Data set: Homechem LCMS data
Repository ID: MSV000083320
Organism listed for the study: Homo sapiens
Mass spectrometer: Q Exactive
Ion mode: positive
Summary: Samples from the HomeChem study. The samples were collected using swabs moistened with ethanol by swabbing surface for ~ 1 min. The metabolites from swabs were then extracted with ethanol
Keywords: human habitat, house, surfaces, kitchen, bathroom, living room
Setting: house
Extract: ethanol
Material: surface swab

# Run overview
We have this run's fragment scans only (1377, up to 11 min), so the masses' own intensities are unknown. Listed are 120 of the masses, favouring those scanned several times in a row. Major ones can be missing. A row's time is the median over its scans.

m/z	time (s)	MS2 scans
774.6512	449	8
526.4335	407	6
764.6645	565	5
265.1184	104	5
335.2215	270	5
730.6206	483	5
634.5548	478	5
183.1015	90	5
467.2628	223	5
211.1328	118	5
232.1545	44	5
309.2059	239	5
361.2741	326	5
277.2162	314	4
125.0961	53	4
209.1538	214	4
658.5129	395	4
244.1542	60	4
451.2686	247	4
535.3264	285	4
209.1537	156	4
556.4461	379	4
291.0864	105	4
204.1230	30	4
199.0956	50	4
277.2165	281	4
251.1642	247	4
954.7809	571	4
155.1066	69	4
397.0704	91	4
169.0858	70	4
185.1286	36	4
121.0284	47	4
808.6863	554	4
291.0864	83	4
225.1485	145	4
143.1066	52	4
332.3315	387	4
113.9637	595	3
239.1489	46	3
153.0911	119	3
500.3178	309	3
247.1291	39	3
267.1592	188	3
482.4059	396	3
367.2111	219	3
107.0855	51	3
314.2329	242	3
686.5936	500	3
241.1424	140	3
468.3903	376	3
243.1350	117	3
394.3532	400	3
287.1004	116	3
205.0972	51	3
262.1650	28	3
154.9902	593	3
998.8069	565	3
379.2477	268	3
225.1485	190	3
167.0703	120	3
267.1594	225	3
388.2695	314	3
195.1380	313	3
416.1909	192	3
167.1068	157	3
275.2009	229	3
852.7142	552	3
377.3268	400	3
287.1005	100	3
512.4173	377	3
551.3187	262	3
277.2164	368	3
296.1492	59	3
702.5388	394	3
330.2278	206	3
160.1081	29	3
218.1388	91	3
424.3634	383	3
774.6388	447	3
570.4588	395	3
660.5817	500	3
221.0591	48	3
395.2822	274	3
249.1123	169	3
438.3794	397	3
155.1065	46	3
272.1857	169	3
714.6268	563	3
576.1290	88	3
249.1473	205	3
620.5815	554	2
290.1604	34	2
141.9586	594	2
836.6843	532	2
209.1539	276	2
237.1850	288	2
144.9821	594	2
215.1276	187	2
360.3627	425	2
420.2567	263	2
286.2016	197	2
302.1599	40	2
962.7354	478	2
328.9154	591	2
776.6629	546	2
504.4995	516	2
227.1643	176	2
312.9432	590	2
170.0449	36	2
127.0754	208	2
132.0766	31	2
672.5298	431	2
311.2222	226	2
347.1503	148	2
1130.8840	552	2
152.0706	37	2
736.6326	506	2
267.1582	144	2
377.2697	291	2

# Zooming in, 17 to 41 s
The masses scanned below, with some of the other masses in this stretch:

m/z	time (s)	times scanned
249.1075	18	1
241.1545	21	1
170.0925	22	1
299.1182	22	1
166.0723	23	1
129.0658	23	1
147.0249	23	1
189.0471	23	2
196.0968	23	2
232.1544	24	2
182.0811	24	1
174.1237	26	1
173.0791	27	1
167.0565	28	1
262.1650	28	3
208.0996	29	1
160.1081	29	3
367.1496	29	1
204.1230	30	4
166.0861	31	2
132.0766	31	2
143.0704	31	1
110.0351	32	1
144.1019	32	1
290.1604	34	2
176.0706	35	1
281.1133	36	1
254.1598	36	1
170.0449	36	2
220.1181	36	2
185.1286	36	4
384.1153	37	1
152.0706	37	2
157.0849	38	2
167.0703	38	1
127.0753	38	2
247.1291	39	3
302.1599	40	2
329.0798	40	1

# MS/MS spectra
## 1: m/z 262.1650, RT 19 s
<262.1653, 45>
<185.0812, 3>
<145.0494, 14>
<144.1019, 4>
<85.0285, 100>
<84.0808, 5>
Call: CAR 5:0;O, C12H23NO5, [M+H]+; acylcarnitine by its class-specific fragments.
Peak assignments:
- 84.0808 C5H10N+
- 85.0285 C4H5O2+
- 144.1019 C7H14NO2+
- 145.0494 C6H9O4+
- 262.1653 C12H24NO5+ precursor

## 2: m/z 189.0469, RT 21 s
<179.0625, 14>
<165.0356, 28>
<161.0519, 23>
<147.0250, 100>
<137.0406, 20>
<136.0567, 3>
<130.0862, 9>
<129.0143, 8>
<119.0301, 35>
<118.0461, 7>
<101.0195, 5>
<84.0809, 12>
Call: Mass differences fit CO to 161.0519. No confident formula. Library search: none.

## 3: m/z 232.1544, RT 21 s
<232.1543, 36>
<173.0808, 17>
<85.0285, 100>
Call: Ion formula C11H22NO4+; adduct and structure open.
Peak assignments:
- 85.0285 C4H5O2+
- 173.0808 C8H13O4+ (C3H9N lost)
- 232.1543 C11H22NO4+ precursor

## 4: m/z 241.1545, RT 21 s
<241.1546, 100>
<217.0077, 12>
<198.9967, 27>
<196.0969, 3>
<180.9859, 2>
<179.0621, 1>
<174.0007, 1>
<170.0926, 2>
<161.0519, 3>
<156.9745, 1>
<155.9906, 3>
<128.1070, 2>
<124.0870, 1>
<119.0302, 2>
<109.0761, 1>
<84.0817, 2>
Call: Best ion formula, uncertain: C12H21N2O3+. A better scan would help confirm this.

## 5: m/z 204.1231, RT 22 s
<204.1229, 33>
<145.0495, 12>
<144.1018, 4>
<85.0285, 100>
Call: Ion formula C9H18NO4+; adduct and structure open. Class: Carboxylic acids and derivatives.
Peak assignments:
- 85.0285 C4H5O2+
- 145.0495 C6H9O4+ (C3H9N lost)
- 204.1229 C9H18NO4+ precursor

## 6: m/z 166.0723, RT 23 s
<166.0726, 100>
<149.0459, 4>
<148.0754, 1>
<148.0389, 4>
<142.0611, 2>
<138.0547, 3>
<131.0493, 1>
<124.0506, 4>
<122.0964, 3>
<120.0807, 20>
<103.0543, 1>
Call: Ion formula C6H8N5O+; adduct and structure open. A better scan would help confirm this.

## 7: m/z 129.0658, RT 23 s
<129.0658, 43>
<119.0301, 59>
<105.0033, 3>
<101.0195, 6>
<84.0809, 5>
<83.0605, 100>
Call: Likely formula C5H8N2O2 ([M+H]+, ion C5H9N2O2+). Class: Carboxylic acids and derivatives.
Chance of each structure for C5H8N2O2 [M+H]+:
- 1,4,5,6-tetrahydropyridazine-6-carboxylic acid, O=C(O)C1CCC=NN1 0.12
- 1,2,5,6-tetrahydropyrimidine-6-carboxylic acid, O=C(O)C1CC=NCN1 0.09
- 2-Amino-4-cyanobutanoic acid, N#CCCC(N)C(=O)O 0.07
- 3-methyl-4,5-dihydro-1H-pyrazole-5-carboxylic acid, CC1=NNC(C(=O)O)C1 0.04
- none of these 0.68
Peak assignments:
- 83.0605 C4H7N2+ (CH2O2 lost)
- 129.0658 C5H9N2O2+ precursor

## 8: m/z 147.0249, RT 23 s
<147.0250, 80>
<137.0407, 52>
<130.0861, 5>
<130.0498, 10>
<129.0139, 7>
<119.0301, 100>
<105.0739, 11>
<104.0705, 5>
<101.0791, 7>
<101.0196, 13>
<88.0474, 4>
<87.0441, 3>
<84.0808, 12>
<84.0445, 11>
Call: Likely magnesium adduct ion: MgC2H7N2O4+.

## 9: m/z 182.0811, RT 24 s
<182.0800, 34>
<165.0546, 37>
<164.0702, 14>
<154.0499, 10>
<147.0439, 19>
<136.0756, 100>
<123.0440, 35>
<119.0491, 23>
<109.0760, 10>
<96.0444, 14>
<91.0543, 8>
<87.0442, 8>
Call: [M+H]+ of C9H11NO3, probably Tyrosine, NC(Cc1ccc(O)cc1)C(=O)O. Class: Carboxylic acids and derivatives.
Chance of each structure for C9H11NO3 [M+H]+:
- Tyrosine, NC(Cc1ccc(O)cc1)C(=O)O 0.90
- none of these 0.10
Peak assignments:
- 87.0442 C4H7O2+ (C5H5NO lost)
- 91.0543 C7H7+ benzyl/tropylium
- 96.0444 C5H6NO+ (C4H6O2 lost)
- 119.0491 C8H7O+ (CH5NO2 lost)
- 123.0440 C7H7O2+ (C2H5NO lost)
- 136.0756 C8H10NO+ tyrosine immonium
- 147.0439 C9H7O2+ (H2O + NH3 lost)
- 154.0499 C7H8NO3+ (C2H4 lost)
- 164.0702 C9H10NO2+ (H2O lost)
- 165.0546 C9H9O3+ (NH3 lost)
- 182.0800 C9H12NO3+ precursor

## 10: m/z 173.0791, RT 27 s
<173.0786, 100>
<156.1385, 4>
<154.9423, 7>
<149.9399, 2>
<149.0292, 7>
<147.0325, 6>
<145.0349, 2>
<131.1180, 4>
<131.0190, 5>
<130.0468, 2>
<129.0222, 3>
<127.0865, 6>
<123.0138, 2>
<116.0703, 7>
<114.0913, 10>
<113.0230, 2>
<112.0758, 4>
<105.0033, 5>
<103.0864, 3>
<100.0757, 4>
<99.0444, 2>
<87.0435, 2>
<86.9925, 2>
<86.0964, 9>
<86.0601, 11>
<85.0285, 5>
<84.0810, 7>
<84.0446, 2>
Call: By mass alone: 127.0865 C6H11N2O+, 116.0703 C5H10NO2+, 113.0230 C5H5O3+, 103.0864 C4H11N2O+, 100.0757 C5H10NO+, 99.0444 C5H7O2+, 87.0435 C4H7O2+, 85.0285 C4H5O2+. No confident formula. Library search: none.

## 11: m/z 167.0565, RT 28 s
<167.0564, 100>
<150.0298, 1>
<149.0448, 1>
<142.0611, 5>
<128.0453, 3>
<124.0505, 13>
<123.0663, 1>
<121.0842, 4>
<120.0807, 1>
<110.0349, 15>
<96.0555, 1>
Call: Likely formula C6H6N4O2 ([M+H]+, ion C6H7N4O2+). A better scan would help confirm this.
Peak assignments:
- 96.0555 C4H6N3+ (C2HNO2 lost)
- 110.0349 C4H4N3O+ (C2H3NO lost)
- 124.0505 C5H6N3O+ (HNCO lost)
- 128.0453 C4H6N3O2+ (C2HN lost)
- 150.0298 C6H4N3O2+ (NH3 lost)
- 167.0564 C6H7N4O2+ precursor

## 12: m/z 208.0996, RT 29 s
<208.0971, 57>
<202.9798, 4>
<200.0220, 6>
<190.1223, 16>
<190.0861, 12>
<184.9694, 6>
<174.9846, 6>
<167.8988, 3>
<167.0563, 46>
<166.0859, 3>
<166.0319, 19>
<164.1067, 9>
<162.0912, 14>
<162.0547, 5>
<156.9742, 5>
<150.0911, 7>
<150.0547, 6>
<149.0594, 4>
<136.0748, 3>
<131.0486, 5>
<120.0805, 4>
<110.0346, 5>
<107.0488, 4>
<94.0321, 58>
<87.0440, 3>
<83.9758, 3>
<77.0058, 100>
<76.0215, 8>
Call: No confident formula. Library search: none.

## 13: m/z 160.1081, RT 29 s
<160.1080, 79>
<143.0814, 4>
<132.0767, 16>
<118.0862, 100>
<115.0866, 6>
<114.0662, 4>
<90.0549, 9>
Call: Likely formula C6H13N3O2 ([M+H]+, ion C6H14N3O2+). Class: Carboxylic acids and derivatives.
Chance of each structure for C6H13N3O2 [M+H]+:
- ethyl 2-[carbamimidoyl(methyl)amino]acetate, CCOC(=O)CN(C)C(=N)N 0.49
- none of these 0.51
Peak assignments:
- 90.0549 C3H8NO2+ (C3H6N2 lost)
- 114.0662 C4H8N3O+ (C2H6O lost)
- 115.0866 C5H11N2O+ (CH3NO lost)
- 118.0862 C5H12NO2+ (CH2N2 lost)
- 132.0767 C4H10N3O2+ (C2H4 lost)
- 143.0814 C6H11N2O2+ (NH3 lost)
- 160.1080 C6H14N3O2+ precursor

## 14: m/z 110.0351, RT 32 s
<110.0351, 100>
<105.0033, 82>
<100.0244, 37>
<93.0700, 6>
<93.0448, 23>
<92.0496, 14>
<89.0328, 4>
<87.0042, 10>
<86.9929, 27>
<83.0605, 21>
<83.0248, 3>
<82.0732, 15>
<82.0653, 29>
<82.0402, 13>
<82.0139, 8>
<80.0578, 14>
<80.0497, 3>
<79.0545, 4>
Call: Mass differences fit CO to 82.0402. By mass alone: 82.0402 C3H4N3+. No confident formula. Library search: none.

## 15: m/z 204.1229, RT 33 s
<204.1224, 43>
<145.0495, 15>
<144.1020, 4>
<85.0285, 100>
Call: Ion formula C9H18NO4+; adduct and structure open.
Peak assignments:
- 85.0285 C4H5O2+
- 145.0495 C6H9O4+ (C3H9N lost)
- 204.1224 C9H18NO4+ precursor

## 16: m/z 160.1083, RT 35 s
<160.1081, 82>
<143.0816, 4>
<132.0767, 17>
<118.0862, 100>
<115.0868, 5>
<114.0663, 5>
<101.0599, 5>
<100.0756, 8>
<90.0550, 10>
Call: Likely formula C6H13N3O2 ([M+H]+, ion C6H14N3O2+). Class: Carboxylic acids and derivatives.
Chance of each structure for C6H13N3O2 [M+H]+:
- ethyl 2-[carbamimidoyl(methyl)amino]acetate, CCOC(=O)CN(C)C(=N)N 0.49
- none of these 0.51
Peak assignments:
- 90.0550 C3H8NO2+ (C3H6N2 lost)
- 100.0756 C5H10NO+ (CH4N2O lost)
- 101.0599 C5H9O2+ (CH5N3 lost)
- 114.0663 C4H8N3O+ (C2H6O lost)
- 115.0868 C5H11N2O+ (CH3NO lost)
- 118.0862 C5H12NO2+ (CH2N2 lost)
- 132.0767 C4H10N3O2+ (C2H4 lost)
- 160.1081 C6H14N3O2+ precursor

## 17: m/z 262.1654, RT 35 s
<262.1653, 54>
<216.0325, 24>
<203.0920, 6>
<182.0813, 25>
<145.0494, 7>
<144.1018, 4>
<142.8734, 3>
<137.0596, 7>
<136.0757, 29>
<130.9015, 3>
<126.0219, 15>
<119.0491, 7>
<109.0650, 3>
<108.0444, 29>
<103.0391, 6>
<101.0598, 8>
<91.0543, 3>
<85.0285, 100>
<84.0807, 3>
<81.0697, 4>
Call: Fragments are those of a acylcarnitine. Mass fits CAR 5:0;O, C12H23NO5, as [M+H]+.
Peak assignments:
- 85.0285 C4H5O2+
- 101.0598 C5H9O2+
- 103.0391 C4H7O3+
- 108.0444 C6H6NO+
- 119.0491 C8H7O+
- 136.0757 C8H10NO+
- 137.0596 C8H9O2+
- 144.1018 C7H14NO2+
- 145.0494 C6H9O4+
- 182.0813 C9H12NO3+
- 203.0920 C9H15O5+ (C3H9N lost)
- 262.1653 C12H24NO5+ precursor

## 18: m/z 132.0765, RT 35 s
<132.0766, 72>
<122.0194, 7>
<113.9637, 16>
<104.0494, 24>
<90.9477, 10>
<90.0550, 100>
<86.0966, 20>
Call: [M+H]+ of C4H9N3O2; a weak lead is Creatine, CN(CC(=O)O)C(=N)N or something close to it. Class: Carboxylic acids and derivatives.
Chance of each structure for C4H9N3O2 [M+H]+:
- Creatine, CN(CC(=O)O)C(=N)N 0.36
- none of these 0.64
Peak assignments:
- 90.0550 C3H8NO2+ (CH2N2 lost)
- 132.0766 C4H10N3O2+ precursor

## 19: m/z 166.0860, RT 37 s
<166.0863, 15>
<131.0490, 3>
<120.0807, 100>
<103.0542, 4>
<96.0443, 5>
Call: Neutral formula C9H11NO2 ([M+H]+); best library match Phenylalanine, SMILES c1(CC(N)C(=O)O)ccccc1.
Peak assignments:
- 103.0542 C8H7+ (CH5NO2 lost)
- 120.0807 C8H10N+ (CH2O2 lost)
- 131.0490 C9H7O+ (H2O + NH3 lost)
- 166.0863 C9H12NO2+ precursor

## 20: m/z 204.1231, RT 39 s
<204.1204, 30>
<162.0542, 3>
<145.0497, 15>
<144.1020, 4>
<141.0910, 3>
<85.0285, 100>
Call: Ion formula C9H18NO4+; adduct and structure open. Class: Carboxylic acids and derivatives.
Peak assignments:
- 85.0285 C4H5O2+
- 144.1020 C7H14NO2+ (C2H4O2 lost)
- 145.0497 C6H9O4+ (C3H9N lost)

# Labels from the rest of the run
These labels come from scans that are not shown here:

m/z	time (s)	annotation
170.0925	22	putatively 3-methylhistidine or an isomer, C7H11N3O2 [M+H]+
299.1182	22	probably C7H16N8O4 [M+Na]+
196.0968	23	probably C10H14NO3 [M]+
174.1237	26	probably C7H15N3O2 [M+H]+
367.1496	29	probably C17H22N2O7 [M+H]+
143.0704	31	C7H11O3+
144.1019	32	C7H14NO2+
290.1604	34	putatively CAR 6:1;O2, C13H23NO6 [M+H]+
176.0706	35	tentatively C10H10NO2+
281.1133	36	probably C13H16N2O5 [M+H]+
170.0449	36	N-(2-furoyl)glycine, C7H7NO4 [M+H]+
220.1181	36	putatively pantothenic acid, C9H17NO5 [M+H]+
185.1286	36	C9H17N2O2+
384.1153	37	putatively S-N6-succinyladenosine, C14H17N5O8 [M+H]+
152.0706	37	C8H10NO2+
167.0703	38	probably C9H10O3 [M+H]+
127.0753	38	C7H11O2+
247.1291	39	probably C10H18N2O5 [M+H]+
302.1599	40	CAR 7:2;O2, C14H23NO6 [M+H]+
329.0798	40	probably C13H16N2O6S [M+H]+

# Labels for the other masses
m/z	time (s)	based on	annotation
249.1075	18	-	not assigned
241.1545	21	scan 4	tentatively C12H21N2O3+
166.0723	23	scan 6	probably C6H8N5O+
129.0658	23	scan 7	probably C5H8N2O2 [M+H]+
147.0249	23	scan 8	probably a magnesium adduct ion
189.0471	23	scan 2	not assigned
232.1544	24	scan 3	C11H22NO4+
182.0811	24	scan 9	likely Tyrosine, C9H11NO3 [M+H]+
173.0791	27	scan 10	not assigned
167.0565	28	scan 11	probably C6H6N4O2 [M+H]+
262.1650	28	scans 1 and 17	CAR 5:0;O, C12H23NO5 [M+H]+
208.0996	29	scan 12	not assigned
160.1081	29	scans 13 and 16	probably C6H13N3O2 [M+H]+
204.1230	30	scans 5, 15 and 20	C9H18NO4+
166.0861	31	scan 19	putatively Phenylalanine, C9H11NO2 [M+H]+
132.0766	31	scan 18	tentatively Creatine or an isomer, C4H9N3O2 [M+H]+
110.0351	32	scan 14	not assigned
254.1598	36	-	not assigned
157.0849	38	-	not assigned